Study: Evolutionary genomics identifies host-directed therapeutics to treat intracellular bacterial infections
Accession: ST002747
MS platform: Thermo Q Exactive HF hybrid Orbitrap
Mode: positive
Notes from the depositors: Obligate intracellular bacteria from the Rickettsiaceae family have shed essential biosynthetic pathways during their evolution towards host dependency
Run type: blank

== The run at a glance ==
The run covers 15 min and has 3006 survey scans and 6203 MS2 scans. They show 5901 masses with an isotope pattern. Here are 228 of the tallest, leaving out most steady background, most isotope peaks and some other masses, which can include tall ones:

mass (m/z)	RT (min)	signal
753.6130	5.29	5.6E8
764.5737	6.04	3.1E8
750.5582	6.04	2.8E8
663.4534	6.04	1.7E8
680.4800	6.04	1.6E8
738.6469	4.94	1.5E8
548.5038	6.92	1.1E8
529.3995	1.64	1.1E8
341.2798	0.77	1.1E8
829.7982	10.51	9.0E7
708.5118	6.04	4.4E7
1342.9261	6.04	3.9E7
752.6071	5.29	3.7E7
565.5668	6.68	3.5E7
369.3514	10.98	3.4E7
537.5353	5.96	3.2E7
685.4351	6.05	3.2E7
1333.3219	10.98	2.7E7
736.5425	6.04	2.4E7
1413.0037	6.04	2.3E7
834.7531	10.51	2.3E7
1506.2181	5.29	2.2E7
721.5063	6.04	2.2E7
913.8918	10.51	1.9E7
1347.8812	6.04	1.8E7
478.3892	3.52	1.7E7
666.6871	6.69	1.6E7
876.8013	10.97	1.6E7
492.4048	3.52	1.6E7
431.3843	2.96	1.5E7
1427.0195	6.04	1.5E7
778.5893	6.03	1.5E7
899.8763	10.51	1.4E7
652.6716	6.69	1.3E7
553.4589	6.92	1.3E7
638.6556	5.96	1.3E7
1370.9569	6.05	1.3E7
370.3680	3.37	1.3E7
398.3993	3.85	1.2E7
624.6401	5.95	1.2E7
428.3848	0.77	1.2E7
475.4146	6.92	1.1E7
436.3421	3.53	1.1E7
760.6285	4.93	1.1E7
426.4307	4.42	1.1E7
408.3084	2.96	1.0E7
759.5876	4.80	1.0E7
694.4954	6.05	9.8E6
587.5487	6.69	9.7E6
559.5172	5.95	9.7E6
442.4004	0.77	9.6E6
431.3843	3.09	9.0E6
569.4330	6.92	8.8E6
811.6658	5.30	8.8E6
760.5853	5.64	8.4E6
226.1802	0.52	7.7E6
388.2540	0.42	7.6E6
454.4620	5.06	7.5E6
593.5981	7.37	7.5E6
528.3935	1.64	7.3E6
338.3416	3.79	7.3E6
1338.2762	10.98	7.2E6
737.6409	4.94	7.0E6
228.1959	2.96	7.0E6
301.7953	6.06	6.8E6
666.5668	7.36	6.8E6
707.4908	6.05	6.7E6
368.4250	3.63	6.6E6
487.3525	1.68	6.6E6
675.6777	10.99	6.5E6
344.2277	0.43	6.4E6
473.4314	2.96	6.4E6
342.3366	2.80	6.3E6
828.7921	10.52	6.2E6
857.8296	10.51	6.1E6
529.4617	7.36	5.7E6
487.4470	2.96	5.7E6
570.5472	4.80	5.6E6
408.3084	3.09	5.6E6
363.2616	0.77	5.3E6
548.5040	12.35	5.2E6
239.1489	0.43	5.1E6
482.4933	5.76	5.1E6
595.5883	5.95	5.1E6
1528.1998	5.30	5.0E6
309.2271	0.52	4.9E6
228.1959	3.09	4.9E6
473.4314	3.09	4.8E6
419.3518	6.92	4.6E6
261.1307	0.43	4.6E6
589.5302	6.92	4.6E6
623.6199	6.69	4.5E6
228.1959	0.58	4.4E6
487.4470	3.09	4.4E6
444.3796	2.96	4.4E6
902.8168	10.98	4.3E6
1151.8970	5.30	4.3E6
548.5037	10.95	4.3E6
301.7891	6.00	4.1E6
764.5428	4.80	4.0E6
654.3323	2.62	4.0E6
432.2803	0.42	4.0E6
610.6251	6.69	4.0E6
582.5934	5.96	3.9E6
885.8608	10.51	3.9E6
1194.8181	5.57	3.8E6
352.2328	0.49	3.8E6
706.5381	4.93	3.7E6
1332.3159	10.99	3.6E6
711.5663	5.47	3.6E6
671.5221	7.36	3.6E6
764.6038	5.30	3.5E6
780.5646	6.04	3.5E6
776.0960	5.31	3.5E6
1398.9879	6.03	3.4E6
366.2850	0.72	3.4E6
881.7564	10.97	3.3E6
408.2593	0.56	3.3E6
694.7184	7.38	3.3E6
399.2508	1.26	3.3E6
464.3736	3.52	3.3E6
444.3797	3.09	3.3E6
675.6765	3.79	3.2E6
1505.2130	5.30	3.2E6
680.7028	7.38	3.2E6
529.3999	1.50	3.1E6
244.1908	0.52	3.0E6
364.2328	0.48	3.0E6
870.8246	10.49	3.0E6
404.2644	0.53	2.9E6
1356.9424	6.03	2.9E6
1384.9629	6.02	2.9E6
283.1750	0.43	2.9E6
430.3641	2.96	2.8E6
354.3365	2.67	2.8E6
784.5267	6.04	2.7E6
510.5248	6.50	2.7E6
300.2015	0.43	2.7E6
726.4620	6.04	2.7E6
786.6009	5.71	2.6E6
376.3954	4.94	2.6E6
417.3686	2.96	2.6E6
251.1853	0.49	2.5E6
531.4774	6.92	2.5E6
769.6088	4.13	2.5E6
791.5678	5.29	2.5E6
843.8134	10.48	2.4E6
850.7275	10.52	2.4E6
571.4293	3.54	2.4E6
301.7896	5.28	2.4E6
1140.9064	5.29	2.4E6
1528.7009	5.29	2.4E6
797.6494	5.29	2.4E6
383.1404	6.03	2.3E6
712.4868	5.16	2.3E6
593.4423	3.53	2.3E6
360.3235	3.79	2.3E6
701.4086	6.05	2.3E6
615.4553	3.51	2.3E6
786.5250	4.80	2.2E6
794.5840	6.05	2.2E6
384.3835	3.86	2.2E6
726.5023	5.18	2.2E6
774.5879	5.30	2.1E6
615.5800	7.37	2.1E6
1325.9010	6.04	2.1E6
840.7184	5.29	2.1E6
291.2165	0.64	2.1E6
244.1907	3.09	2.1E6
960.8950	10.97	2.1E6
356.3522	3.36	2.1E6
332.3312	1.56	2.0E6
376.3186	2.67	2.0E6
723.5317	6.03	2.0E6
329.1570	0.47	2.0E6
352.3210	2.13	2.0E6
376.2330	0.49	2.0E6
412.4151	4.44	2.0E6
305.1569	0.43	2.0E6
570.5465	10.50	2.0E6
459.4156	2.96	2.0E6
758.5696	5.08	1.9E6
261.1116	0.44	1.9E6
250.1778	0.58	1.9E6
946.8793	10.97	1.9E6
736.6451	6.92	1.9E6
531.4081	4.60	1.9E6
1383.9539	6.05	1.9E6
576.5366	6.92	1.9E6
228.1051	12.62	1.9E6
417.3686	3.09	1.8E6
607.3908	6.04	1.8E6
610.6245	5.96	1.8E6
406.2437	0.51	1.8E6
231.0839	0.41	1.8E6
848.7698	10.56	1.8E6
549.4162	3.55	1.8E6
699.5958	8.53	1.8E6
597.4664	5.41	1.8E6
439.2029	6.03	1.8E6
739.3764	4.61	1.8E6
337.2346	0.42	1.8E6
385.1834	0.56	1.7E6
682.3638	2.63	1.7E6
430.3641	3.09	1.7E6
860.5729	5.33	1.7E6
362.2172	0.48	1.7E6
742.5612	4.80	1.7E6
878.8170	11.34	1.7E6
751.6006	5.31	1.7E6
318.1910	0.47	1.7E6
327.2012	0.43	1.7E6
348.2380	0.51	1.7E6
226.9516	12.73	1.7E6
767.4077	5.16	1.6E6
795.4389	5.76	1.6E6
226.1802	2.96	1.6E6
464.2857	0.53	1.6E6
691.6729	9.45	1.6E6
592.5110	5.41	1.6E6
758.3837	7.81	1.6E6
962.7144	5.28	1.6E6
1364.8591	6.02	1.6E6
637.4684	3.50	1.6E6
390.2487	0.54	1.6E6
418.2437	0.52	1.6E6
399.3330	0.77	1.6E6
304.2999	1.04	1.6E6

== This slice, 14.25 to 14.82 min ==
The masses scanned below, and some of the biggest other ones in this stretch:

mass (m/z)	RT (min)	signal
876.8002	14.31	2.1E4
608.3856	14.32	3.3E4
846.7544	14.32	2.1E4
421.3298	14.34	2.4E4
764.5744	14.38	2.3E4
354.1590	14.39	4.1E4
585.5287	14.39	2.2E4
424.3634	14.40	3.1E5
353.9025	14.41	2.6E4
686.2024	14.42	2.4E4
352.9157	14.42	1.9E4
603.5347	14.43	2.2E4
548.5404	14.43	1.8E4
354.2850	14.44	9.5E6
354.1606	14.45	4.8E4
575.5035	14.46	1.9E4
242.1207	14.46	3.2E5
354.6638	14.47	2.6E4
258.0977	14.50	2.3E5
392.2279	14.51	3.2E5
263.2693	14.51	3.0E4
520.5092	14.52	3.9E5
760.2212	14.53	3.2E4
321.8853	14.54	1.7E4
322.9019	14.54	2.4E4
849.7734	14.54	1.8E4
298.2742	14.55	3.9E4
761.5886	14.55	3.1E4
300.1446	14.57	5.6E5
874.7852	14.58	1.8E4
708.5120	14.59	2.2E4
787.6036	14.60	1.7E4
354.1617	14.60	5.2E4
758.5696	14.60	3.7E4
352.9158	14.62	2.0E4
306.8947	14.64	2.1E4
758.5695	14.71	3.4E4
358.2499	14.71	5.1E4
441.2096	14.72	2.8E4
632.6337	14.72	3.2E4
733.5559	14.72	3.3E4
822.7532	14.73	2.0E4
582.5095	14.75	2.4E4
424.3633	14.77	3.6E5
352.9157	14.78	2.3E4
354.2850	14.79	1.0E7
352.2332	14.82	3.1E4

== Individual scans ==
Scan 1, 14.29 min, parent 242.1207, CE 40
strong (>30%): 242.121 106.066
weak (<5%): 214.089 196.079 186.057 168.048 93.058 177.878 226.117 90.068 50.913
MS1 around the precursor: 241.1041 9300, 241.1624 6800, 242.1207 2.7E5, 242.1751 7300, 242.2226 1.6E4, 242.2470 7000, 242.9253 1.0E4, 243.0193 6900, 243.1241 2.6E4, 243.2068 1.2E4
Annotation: Ion formula probably C12H20NO2S+. A better scan would help confirm this. Estimated probability 0.84.
Peak assignments: 242.121: precursor; 168.048: C8H10NOS+; 106.066: C7H8N+

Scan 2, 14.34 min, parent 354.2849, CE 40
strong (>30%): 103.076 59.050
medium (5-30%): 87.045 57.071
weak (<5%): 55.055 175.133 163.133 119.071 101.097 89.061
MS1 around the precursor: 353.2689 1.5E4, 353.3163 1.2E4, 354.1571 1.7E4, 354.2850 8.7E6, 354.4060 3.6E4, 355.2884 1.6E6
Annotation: C17H40NO6+; most likely C17H36O6 as [M+NH4]+. No structure assigned. Estimated probability 0.95. Likely class: Organooxygen compounds.
Peak assignments: 103.076: C5H11O2+; 87.045: C4H7O2+; 59.050: C3H7O+; 57.071: C4H9+
Candidates for C17H36O6 [M+NH4]+, with the chance of each: CCCCOCCOCCOCOCCOCCOCCCC (25%); not listed (75%)

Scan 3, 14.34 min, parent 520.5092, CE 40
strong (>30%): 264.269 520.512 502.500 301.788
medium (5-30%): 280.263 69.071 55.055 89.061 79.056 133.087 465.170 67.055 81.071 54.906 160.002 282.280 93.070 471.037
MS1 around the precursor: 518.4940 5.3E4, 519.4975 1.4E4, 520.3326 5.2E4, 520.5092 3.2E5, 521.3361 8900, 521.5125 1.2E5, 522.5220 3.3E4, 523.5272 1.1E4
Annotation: The ion is C34H66NO2+. A better scan would help confirm this.

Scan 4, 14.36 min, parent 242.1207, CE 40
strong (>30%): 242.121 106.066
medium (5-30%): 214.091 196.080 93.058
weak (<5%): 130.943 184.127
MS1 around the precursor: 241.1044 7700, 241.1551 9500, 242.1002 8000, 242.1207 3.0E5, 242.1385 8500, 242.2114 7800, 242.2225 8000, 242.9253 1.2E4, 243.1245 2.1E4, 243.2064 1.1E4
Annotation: Ion formula probably C12H20NO2S+. A better scan would help confirm this. Estimated probability 0.84.
Peak assignments: 242.121: precursor; 214.091: C10H16NO2S+; 196.080: C10H14NOS+; 106.066: C7H8N+

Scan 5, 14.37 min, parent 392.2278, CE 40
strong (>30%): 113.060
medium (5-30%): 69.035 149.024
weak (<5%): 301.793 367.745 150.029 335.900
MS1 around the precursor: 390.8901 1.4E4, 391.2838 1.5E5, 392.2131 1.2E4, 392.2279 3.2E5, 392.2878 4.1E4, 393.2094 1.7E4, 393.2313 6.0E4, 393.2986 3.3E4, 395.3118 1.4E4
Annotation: [M+NH4]+ of C18H30O8; best candidate, uncertain: C=C(C)C(=O)OCCOCCOCCOCCOCCOC(=O)C(=C)C. Estimated probability 0.67.
Peak assignments: 149.024: C8H5O3+; 113.060: C6H9O2+; 69.035: C4H5O+
Candidates for C18H30O8 [M+NH4]+, with the chance of each: C=C(C)C(=O)OCCOCCOCCOCCOCCOC(=O)C(=C)C (67%); not listed (33%)

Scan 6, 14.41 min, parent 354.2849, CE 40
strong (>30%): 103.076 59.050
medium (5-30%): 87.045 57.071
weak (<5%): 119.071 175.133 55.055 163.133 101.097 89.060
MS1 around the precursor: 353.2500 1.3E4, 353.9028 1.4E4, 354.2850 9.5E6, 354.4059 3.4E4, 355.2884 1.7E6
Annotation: C17H40NO6+; most likely C17H36O6 as [M+NH4]+. No structure assigned. Estimated probability 0.95. Likely class: Organooxygen compounds.
Peak assignments: 103.076: C5H11O2+; 87.045: C4H7O2+; 59.050: C3H7O+; 57.071: C4H9+
Candidates for C17H36O6 [M+NH4]+, with the chance of each: CCCCOCCOCCOCOCCOCCOCCCC (25%); not listed (75%)

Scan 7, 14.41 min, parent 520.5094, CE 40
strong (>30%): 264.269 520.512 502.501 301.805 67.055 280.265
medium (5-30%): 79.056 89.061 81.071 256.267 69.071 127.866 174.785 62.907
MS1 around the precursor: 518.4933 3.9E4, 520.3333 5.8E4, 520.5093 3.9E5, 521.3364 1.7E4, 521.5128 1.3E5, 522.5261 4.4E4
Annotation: Fragments are those of a ceramide. Mass fits Cer 18:1;O2/16:0, C34H67NO3, as [M+H-H2O]+. Double-bond positions are not determined.
Peak assignments: 520.512: precursor; 502.501: C34H64NO+; 280.265: C18H34NO+; 81.071: C6H9+; 79.056: C6H7+; 69.071: C5H9+; 67.055: C5H7+

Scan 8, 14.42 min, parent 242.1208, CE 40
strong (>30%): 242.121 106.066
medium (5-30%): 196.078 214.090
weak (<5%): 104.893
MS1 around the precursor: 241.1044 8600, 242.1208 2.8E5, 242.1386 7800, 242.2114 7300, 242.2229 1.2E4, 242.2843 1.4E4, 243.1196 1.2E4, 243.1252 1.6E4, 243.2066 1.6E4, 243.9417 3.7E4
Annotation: Ion formula probably C12H20NO2S+. A better scan would help confirm this. Estimated probability 0.81.
Peak assignments: 242.121: precursor; 214.090: C10H16NO2S+; 106.066: C7H8N+

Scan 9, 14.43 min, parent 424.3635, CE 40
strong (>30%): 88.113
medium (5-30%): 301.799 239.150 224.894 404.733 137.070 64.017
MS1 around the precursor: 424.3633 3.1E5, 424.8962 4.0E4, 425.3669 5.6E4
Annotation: Ion formula probably C22H50NO6+. Estimated probability 0.85. Likely class: Organooxygen compounds. A better scan would help confirm this.
Peak assignments: 239.150: C10H23O6+

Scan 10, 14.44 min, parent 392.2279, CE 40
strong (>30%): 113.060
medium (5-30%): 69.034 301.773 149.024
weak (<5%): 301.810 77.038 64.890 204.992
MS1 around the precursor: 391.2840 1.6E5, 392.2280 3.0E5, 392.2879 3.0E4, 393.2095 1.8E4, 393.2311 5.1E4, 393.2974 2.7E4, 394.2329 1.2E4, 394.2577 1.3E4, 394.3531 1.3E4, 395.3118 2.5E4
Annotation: C18H34NO8+; most likely C18H30O8 as [M+NH4]+. No structure assigned. Estimated probability 0.97.
Peak assignments: 149.024: C8H5O3+; 113.060: C6H9O2+; 69.034: C4H5O+
Candidates for C18H30O8 [M+NH4]+, with the chance of each: C=C(C)C(=O)OCCOCCOCCOCCOCCOC(=O)C(=C)C (52%); not listed (48%)

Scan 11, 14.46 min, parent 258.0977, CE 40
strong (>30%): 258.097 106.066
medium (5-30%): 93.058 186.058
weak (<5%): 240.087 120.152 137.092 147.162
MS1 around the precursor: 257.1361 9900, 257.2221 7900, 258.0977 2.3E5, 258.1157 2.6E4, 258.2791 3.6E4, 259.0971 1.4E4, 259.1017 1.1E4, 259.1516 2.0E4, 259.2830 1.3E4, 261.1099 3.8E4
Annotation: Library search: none. Formula candidates: C11H16NO6+ 0.68. Top candidate: [M+H]+ of C11H15NO6. Fragments with one fitting formula: 106.066 C7H8N+.

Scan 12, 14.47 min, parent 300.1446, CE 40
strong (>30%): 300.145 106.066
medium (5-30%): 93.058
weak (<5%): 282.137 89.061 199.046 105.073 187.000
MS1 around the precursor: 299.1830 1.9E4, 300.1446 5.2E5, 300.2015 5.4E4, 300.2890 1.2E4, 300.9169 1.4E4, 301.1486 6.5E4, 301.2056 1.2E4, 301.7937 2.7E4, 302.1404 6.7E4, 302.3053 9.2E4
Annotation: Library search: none. Formula candidates: C14H22NO6+ 0.74. Top candidate: [M+H]+ of C14H21NO6. Assuming C14H22NO6+: assigned product ions: 106.066 C7H8N+, 89.061 C4H9O2+.

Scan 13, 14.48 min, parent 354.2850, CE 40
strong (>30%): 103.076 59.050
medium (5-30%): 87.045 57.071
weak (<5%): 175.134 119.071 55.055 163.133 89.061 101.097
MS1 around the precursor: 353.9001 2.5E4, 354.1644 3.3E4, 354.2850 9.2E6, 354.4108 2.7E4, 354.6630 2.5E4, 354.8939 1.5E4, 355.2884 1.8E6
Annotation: C17H40NO6+; most likely C17H36O6 as [M+NH4]+. No structure assigned. Estimated probability 0.95. Likely class: Organooxygen compounds.
Peak assignments: 175.134: C9H19O3+; 119.071: C5H11O3+; 103.076: C5H11O2+; 87.045: C4H7O2+; 59.050: C3H7O+; 57.071: C4H9+
Candidates for C17H36O6 [M+NH4]+, with the chance of each: CCCCOCCOCCOCOCCOCCOCCCC (25%); not listed (75%)

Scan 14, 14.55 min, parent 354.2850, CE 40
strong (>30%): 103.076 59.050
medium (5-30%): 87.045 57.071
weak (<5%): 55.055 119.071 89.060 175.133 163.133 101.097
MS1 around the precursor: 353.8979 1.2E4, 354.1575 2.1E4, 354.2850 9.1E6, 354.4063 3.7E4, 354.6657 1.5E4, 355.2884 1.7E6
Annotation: C17H40NO6+; most likely C17H36O6 as [M+NH4]+. No structure assigned. Estimated probability 0.95. Likely class: Organooxygen compounds.
Peak assignments: 103.076: C5H11O2+; 87.045: C4H7O2+; 59.050: C3H7O+; 57.071: C4H9+
Candidates for C17H36O6 [M+NH4]+, with the chance of each: CCCCOCCOCCOCOCCOCCOCCCC (25%); not listed (75%)

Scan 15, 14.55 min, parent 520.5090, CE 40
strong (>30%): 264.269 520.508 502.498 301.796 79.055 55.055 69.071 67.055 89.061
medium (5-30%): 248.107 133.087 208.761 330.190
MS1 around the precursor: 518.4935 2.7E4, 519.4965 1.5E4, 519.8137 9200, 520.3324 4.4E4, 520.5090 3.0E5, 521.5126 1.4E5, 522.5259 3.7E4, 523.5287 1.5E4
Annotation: Cer 18:1;O2/16:0, C34H67NO3, [M+H-H2O]+; ceramide by its class-specific fragments.
Peak assignments: 520.508: precursor; 264.269: C18H34N+; 79.055: C6H7+; 69.071: C5H9+; 67.055: C5H7+; 55.055: C4H7+

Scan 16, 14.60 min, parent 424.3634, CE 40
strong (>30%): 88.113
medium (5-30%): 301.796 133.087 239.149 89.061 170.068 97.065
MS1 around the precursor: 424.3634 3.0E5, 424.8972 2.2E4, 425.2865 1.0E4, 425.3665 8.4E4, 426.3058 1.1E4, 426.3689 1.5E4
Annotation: The ion is C22H50NO6+. Estimated probability 0.94. Likely class: Organooxygen compounds.
Peak assignments: 170.068: C4H12NO6+; 97.065: C6H9O+

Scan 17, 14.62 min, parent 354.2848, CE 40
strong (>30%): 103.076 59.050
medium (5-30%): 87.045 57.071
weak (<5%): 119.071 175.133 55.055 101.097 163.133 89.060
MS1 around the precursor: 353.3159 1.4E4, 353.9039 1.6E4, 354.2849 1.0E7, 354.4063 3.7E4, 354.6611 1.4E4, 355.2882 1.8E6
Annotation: C17H40NO6+; most likely C17H36O6 as [M+NH4]+. No structure assigned. Estimated probability 0.95. Likely class: Organooxygen compounds.
Peak assignments: 103.076: C5H11O2+; 87.045: C4H7O2+; 59.050: C3H7O+; 57.071: C4H9+
Candidates for C17H36O6 [M+NH4]+, with the chance of each: CCCCOCCOCCOCOCCOCCOCCCC (25%); not listed (75%)

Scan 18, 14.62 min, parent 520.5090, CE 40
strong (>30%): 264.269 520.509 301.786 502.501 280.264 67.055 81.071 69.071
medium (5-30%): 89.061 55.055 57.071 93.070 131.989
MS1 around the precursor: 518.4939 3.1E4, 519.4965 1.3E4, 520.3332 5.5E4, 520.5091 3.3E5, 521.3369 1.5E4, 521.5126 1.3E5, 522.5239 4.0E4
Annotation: [M+H-H2O]+ of Cer 18:1;O2/16:0, C34H67NO3 (rule-based lipid annotation).
Peak assignments: 520.509: precursor; 502.501: C34H64NO+; 280.264: C18H34NO+; 93.070: C7H9+; 81.071: C6H9+; 69.071: C5H9+; 67.055: C5H7+; 57.071: C4H9+; 55.055: C4H7+

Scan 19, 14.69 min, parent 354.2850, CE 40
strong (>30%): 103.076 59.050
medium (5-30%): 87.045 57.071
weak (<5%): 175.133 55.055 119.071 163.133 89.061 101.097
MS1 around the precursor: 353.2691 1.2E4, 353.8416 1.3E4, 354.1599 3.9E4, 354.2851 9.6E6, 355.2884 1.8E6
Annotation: C17H40NO6+; most likely C17H36O6 as [M+NH4]+. No structure assigned. Estimated probability 0.95. Likely class: Organooxygen compounds.
Peak assignments: 175.133: C9H19O3+; 103.076: C5H11O2+; 87.045: C4H7O2+; 59.050: C3H7O+; 57.071: C4H9+
Candidates for C17H36O6 [M+NH4]+, with the chance of each: CCCCOCCOCCOCOCCOCCOCCCC (25%); not listed (75%)

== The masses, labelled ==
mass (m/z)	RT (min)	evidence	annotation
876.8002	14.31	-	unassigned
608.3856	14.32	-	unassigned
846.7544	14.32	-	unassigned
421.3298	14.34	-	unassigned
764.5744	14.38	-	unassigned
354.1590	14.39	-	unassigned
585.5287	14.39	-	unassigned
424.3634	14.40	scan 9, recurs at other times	tentatively C22H50NO6+ (perhaps background, or a peak's tail)
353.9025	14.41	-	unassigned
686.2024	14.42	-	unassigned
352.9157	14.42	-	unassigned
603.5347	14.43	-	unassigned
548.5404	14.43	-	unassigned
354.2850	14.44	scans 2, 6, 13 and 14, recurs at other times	probably C17H36O6 [M+NH4]+ (perhaps background, or a peak's tail)
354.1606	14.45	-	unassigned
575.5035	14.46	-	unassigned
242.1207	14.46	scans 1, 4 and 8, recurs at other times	tentatively C12H20NO2S+ (perhaps background, or a peak's tail)
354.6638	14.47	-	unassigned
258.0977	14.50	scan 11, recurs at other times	unassigned (perhaps background, or a peak's tail)
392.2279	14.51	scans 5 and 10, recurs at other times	tentatively C=C(C)C(=O)OCCOCCOCCOCCOCCOC(=O)C(=C)C, C18H30O8 [M+NH4]+, usually a lab contaminant (perhaps background, or a peak's tail)
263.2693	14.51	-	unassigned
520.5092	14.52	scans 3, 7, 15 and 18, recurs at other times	Cer 18:1;O2/16:0, C34H67NO3 [M+H-H2O]+ (perhaps background, or a peak's tail)
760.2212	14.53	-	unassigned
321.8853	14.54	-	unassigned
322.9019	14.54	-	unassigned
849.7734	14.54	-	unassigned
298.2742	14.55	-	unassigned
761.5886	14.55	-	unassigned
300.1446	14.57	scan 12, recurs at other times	unassigned (perhaps background, or a peak's tail)
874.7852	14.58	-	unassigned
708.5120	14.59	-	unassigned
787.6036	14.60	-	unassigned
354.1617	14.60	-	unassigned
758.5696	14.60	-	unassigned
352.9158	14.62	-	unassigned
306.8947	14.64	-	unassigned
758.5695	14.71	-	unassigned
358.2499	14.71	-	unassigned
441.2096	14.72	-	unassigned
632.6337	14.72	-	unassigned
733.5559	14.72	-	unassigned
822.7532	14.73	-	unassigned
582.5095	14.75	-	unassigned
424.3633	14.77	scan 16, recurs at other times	C22H50NO6+ (perhaps background, or a peak's tail)
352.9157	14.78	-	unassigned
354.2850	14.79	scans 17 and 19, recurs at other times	probably C17H36O6 [M+NH4]+ (perhaps background, or a peak's tail)
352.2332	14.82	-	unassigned